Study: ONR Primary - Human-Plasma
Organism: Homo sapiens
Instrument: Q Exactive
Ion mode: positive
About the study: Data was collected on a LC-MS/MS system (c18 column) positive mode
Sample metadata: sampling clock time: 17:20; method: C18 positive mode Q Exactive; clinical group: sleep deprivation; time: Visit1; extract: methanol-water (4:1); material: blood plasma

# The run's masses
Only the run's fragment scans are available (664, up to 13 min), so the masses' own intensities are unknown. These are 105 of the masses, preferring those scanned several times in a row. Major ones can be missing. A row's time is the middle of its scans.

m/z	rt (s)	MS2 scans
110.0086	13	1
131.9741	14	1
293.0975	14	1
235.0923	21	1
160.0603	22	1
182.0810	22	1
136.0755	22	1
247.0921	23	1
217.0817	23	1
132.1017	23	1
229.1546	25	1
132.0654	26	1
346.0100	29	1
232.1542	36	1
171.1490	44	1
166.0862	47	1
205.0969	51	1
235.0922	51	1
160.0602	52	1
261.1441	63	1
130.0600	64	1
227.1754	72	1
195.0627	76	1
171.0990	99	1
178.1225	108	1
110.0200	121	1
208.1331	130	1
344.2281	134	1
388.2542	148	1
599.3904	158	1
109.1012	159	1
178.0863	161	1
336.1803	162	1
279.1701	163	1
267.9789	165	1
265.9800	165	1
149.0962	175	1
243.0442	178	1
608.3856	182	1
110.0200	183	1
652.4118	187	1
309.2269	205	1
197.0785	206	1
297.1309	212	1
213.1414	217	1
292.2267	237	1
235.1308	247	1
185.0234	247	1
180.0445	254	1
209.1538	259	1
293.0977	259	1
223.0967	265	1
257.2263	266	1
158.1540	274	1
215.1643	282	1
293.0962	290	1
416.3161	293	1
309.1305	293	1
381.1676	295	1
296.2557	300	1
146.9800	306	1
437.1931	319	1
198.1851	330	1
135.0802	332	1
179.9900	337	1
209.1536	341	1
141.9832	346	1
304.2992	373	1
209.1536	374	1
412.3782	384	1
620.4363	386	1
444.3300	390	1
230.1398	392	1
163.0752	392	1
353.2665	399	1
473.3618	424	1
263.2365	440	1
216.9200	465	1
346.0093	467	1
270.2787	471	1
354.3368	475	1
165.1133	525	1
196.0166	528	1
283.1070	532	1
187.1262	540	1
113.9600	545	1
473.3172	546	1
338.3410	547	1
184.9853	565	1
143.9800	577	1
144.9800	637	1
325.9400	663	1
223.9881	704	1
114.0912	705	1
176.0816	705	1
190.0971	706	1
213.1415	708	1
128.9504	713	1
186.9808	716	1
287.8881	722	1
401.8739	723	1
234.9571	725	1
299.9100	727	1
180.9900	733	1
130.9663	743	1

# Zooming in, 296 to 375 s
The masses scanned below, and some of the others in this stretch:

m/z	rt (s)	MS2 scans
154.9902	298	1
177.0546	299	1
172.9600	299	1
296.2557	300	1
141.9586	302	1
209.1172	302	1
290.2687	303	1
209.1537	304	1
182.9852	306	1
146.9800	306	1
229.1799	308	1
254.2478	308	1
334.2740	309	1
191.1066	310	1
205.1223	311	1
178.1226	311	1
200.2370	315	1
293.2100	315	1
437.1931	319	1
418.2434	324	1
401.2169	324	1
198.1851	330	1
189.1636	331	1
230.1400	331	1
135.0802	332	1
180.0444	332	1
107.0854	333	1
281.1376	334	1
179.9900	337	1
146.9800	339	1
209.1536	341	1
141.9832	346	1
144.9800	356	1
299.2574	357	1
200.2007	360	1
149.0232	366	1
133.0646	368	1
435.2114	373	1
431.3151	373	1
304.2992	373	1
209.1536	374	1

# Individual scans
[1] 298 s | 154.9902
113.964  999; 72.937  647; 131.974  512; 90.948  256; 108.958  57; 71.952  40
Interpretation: Likely inorganic or metal-containing ion. Confidence 0.80.

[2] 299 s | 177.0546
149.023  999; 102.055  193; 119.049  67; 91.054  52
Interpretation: C10H9O3+; most likely C10H8O3 as [M+H]+. No structure assigned. Confidence 0.87.
Structure candidates for C10H8O3 [M+H]+, most likely first:
  0.23 2-(1,7a-dihydro-2-benzofuran-1-yl)-2-oxoacetaldehyde, O=CC(=O)C1OC=C2C=CC=CC21
  0.13 1a-methyl-7aH-oxireno[2,3-b]chromen-7-one, CC12Oc3ccccc3C(=O)C1O2
  0.08 4-(1,3-dioxol-2-yl)benzaldehyde, O=Cc1ccc(C2OC=CO2)cc1
  0.56 not listed
Assigned peaks:
  91.054 C7H7+ (loss of C3H2O3)
  119.049 C8H7O+ (loss of C2H2O2)
  149.023 C8H5O3+ (loss of C2H4)

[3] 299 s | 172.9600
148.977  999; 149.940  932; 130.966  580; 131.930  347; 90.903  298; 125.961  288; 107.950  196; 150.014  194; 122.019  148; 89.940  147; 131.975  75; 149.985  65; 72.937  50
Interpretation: Likely inorganic or metal-containing ion. Confidence 0.80.

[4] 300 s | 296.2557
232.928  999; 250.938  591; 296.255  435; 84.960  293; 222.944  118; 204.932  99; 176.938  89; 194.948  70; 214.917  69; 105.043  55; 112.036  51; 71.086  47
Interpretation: Likely inorganic or metal-containing ion. Confidence 0.80.

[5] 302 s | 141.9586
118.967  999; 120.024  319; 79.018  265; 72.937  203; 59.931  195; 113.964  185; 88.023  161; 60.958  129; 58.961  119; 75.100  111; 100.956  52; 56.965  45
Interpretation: Likely inorganic or metal-containing ion. Confidence 0.80.

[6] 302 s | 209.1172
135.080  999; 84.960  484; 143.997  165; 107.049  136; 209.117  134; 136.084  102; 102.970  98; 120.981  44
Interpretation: Ion formula C12H17O3+; adduct and structure open. This scan alone may not settle the call. Confidence 0.97.
Assigned peaks:
  107.049 C7H7O+ (loss of C5H10O2)
  135.080 C9H11O+ (loss of C3H6O2)
  209.117 C12H17O3+ (precursor)

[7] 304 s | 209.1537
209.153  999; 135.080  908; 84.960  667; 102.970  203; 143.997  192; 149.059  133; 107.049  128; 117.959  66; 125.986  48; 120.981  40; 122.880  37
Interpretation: Ion formula probably C13H21O2+. This scan alone may not settle the call.

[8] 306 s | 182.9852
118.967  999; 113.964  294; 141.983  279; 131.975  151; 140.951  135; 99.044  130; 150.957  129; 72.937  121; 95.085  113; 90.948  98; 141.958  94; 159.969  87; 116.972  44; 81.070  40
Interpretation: Likely inorganic or metal-containing ion. Confidence 0.80.

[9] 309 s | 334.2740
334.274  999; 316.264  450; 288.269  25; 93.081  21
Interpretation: Ion formula C21H36NO2+; adduct and structure open. Confidence 0.99.
Structure candidates for C21H35NO2 [M+H]+, most likely first:
  0.07 Preubetain H, CC(O)CCCCCCCC1CC(O)C(Cc2ccccc2)N1C
  0.05 CC(O)C1CCC2C3CCC4N(C)C(=O)CCC4(C)C3CCC12C
  0.04 Preubetain I, CCC(O)CCCCCCC1CC(O)C(Cc2ccccc2)N1C
  0.84 not listed
Assigned peaks:
  288.269 C20H34N+ (loss of CH2O2)
  316.264 C21H34NO+ (loss of H2O)
  334.274 C21H36NO2+ (precursor)

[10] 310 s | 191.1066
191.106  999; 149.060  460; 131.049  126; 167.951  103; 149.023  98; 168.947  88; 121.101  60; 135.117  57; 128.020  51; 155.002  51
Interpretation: Ion formula C12H15O2+; adduct and structure open. Confidence 0.99.
Assigned peaks:
  121.101 C9H13+ (loss of C3H2O2)
  131.049 C9H7O+ (loss of C3H8O)
  135.117 C10H15+ (loss of C2O2)
  149.060 C9H9O2+ (loss of C3H6)
  191.106 C12H15O2+ (precursor)

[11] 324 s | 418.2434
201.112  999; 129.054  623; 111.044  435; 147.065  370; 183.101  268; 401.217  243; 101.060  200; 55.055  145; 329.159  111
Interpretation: Ion formula C20H36NO8+; adduct and structure open. Confidence 1.00.
Assigned peaks:
  55.055 C4H7+
  101.060 C5H9O2+
  111.044 C6H7O2+
  129.054 C6H9O3+
  147.065 C6H11O4+
  183.101 C10H15O3+
  201.112 C10H17O4+
  329.159 C16H25O7+ (loss of C4H11NO)
  401.217 C20H33O8+ (loss of NH3)

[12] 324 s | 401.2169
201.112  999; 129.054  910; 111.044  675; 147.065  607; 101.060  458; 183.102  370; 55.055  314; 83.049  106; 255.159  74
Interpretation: Ion formula C20H33O8+; adduct and structure open. Confidence 1.00.
Assigned peaks:
  55.055 C4H7+
  83.049 C5H7O+
  101.060 C5H9O2+
  111.044 C6H7O2+
  129.054 C6H9O3+
  147.065 C6H11O4+
  183.102 C10H15O3+
  201.112 C10H17O4+
  255.159 C14H23O4+ (loss of C6H10O4)

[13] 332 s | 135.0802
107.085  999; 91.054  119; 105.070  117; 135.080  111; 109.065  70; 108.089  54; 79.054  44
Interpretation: Ion formula C9H11O+; adduct and structure open. Confidence 1.00.
Assigned peaks:
  79.054 C6H7+ (loss of C3H4O)
  91.054 C7H7+ (loss of C2H4O)
  105.070 C8H9+ (loss of CH2O)
  107.085 C8H11+ (loss of CO)
  109.065 C7H9O+ (loss of C2H2)
  135.080 C9H11O+ (precursor)

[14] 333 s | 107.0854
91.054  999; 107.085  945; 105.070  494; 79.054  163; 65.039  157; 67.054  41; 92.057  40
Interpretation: Ion formula C8H11+; adduct and structure open. Confidence 1.00.
Assigned peaks:
  65.039 C5H5+ (loss of C3H6)
  67.054 C5H7+ (loss of C3H4)
  79.054 C6H7+ (loss of C2H4)
  91.054 C7H7+ (loss of CH4)
  107.085 C8H11+ (precursor)

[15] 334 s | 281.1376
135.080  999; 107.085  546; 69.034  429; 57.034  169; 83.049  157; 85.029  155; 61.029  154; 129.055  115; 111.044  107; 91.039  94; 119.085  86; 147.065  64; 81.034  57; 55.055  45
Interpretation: Ion formula C15H21O5+; adduct and structure open. Confidence 1.00.
Structure candidates for C15H22O6 [M+H-H2O]+, most likely first:
  0.27 Cc1ccc(C2OC(CO)C(O)C(C(O)CO)O2)cc1C
  0.09 Cc1ccc(C2OCC(O)C(C(O)C(O)CO)O2)cc1C
  0.07 Cc1ccc(C2OCC(O)C(C(O)C(O)CO)O2)c(C)c1
  0.57 not listed
Assigned peaks:
  55.055 C4H7+
  57.034 C3H5O+
  61.029 C2H5O2+
  69.034 C4H5O+
  81.034 C5H5O+
  83.049 C5H7O+ (loss of C10H14O4)
  85.029 C4H5O2+ (loss of C11H16O3)
  91.039 C3H7O3+ (loss of C12H14O2)
  107.085 C8H11+ (loss of C7H10O5)
  111.044 C6H7O2+ (loss of C9H14O3)
  119.085 C9H11+ (loss of C6H10O5)
  129.055 C6H9O3+ (loss of C9H12O2)
  135.080 C9H11O+ (loss of C6H10O4)
  147.065 C6H11O4+ (loss of C9H10O)

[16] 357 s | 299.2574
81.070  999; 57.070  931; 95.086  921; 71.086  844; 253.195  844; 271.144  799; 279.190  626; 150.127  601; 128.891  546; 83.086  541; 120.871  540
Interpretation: C18H35O3+; most likely C18H34O3 as [M+H]+. No structure assigned. Confidence 0.93.
Structure candidates for C18H34O3 [M+H]+, most likely first:
  0.28 methyl 2-tetradecyloxirane-2-carboxylate, CCCCCCCCCCCCCCC1(C(=O)OC)CO1
  0.72 not listed
Assigned peaks:
  57.070 C4H9+
  71.086 C5H11+
  81.070 C6H9+
  83.086 C6H11+
  95.086 C7H11+

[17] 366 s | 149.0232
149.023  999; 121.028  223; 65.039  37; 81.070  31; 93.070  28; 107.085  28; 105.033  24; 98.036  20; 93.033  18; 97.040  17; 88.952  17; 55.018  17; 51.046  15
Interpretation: Ion formula C8H5O3+; adduct and structure open. Confidence 1.00.
Assigned peaks:
  65.039 C5H5+ (loss of C3O3)
  93.033 C6H5O+ (loss of C2O2)
  105.033 C7H5O+ (loss of CO2)
  121.028 C7H5O2+ (loss of CO)
  149.023 C8H5O3+ (precursor)

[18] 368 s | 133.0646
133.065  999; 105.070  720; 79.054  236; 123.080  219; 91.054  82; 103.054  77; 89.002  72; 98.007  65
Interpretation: Ion formula C9H9O+; adduct and structure open. Confidence 1.00. Class: Benzene and substituted derivatives.
Assigned peaks:
  79.054 C6H7+ (loss of C3H2O)
  91.054 C7H7+ (loss of C2H2O)
  103.054 C8H7+ (loss of CH2O)
  105.070 C8H9+ (loss of CO)
  133.065 C9H9O+ (precursor)

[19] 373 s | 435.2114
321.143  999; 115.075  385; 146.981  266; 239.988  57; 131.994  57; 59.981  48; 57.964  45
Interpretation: C18H37NaO8P+; most likely C18H37O8P as [M+Na]+. No structure assigned. Confidence 0.96. Class: Organic phosphoric acids and derivatives.
Structure candidates for C18H37O8P [M+Na]+, most likely first:
  0.11 bis(2-butoxyethyl) 2-(4-oxobutoxy)ethyl phosphate, CCCCOCCOP(=O)(OCCOCCCC)OCCOCCCC=O
  0.08 CCCCOCCOP(=O)(OCCOCCCC)OCCOC(=O)CCC (in silico)
  0.03 CCCCOCCOP(=O)(OCCOCCCC)OCCOC(=O)C(C)C (in silico)
  0.78 not listed
Assigned peaks:
  115.075 C6H11O2+
  146.981 C2H5NaO4P+
  321.143 C12H27NaO6P+ (loss of C6H10O2)

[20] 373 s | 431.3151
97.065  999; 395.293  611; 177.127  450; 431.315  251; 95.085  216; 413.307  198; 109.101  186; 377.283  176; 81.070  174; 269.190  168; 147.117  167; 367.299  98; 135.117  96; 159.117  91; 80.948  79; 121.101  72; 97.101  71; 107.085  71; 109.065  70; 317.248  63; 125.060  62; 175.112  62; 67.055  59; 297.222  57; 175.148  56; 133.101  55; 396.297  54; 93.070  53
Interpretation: Level 3: C27H42O4 | [M+H]+ | CC(CCCC(C)C1CCC2C3C(O)CC4=CC(=O)CCC4(C)C3CCC12C)C(=O)O or isomer. Class: Lipids and lipid-like molecules > Steroids and steroid derivatives.
Assigned peaks:
  81.070 C6H9+
  95.085 C7H11+
  97.065 C6H9O+
  107.085 C8H11+
  109.101 C8H13+
  121.101 C9H13+
  125.060 C7H9O2+
  133.101 C10H13+
  135.117 C10H15+
  147.117 C11H15+
  159.117 C12H15+
  175.112 C12H15O+
  177.127 C12H17O+
  269.190 C19H25O+ (loss of C8H18O3)
  297.222 C21H29O+ (loss of C6H14O3)
  317.248 C21H33O2+ (loss of C6H10O2)
  367.299 C26H39O+ (loss of CH2O2 + H2O)
  377.283 C27H37O+ (loss of 3 H2O)
  395.293 C27H39O2+ (loss of 2 H2O)
  431.315 C27H43O4+ (precursor)

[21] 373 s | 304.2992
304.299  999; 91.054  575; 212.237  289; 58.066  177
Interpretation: Benzododecinium, CCCCCCCCCCCC[N+](C)(C)Cc1ccccc1 or a close isomer (C21H38N, [M]+). Confidence 0.97. Class: Benzene and substituted derivatives.
Assigned peaks:
  58.066 C3H8N+
  91.054 C7H7+
  212.237 C14H30N+ (loss of C7H8)
  304.299 C21H38N+ (precursor)

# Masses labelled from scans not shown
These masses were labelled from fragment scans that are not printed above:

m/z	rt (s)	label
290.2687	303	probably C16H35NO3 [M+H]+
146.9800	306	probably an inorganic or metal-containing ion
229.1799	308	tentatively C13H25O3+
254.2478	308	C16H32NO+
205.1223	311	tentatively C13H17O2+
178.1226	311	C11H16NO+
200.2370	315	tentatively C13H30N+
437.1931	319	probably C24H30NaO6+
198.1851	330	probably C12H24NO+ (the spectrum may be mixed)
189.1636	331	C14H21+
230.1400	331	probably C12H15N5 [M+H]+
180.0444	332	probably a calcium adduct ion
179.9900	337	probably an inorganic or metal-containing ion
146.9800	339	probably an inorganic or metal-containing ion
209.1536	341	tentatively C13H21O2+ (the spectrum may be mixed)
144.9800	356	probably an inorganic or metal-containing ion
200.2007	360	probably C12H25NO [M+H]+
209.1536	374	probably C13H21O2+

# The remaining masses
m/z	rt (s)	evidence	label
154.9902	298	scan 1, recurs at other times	probably an inorganic or metal-containing ion (perhaps background, or a peak's tail)
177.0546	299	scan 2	probably C10H8O3 [M+H]+
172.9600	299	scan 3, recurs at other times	probably an inorganic or metal-containing ion (perhaps background, or a peak's tail)
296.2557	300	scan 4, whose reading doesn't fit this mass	unassigned
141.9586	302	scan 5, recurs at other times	probably an inorganic or metal-containing ion (perhaps background, or a peak's tail)
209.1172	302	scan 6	probably C12H17O3+
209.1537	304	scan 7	tentatively C13H21O2+
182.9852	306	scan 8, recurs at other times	probably an inorganic or metal-containing ion (perhaps background, or a peak's tail)
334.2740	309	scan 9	C21H36NO2+
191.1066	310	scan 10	C12H15O2+
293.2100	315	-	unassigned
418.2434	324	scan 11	C20H36NO8+
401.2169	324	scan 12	C20H33O8+
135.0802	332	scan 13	C9H11O+
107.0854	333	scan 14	C8H11+
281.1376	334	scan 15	C15H21O5+
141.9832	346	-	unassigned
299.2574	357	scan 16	probably C18H34O3 [M+H]+
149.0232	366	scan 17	C8H5O3+
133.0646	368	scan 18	C9H9O+
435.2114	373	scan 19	probably C18H37O8P [M+Na]+
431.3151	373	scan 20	tentatively CC(CCCC(C)C1CCC2C3C(O)CC4=CC(=O)CCC4(C)C3CCC12C)C(=O)O or an isomer, C27H42O4 [M+H]+
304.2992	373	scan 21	Benzododecinium or an isomer, C21H38N [M]+, usually a lab contaminant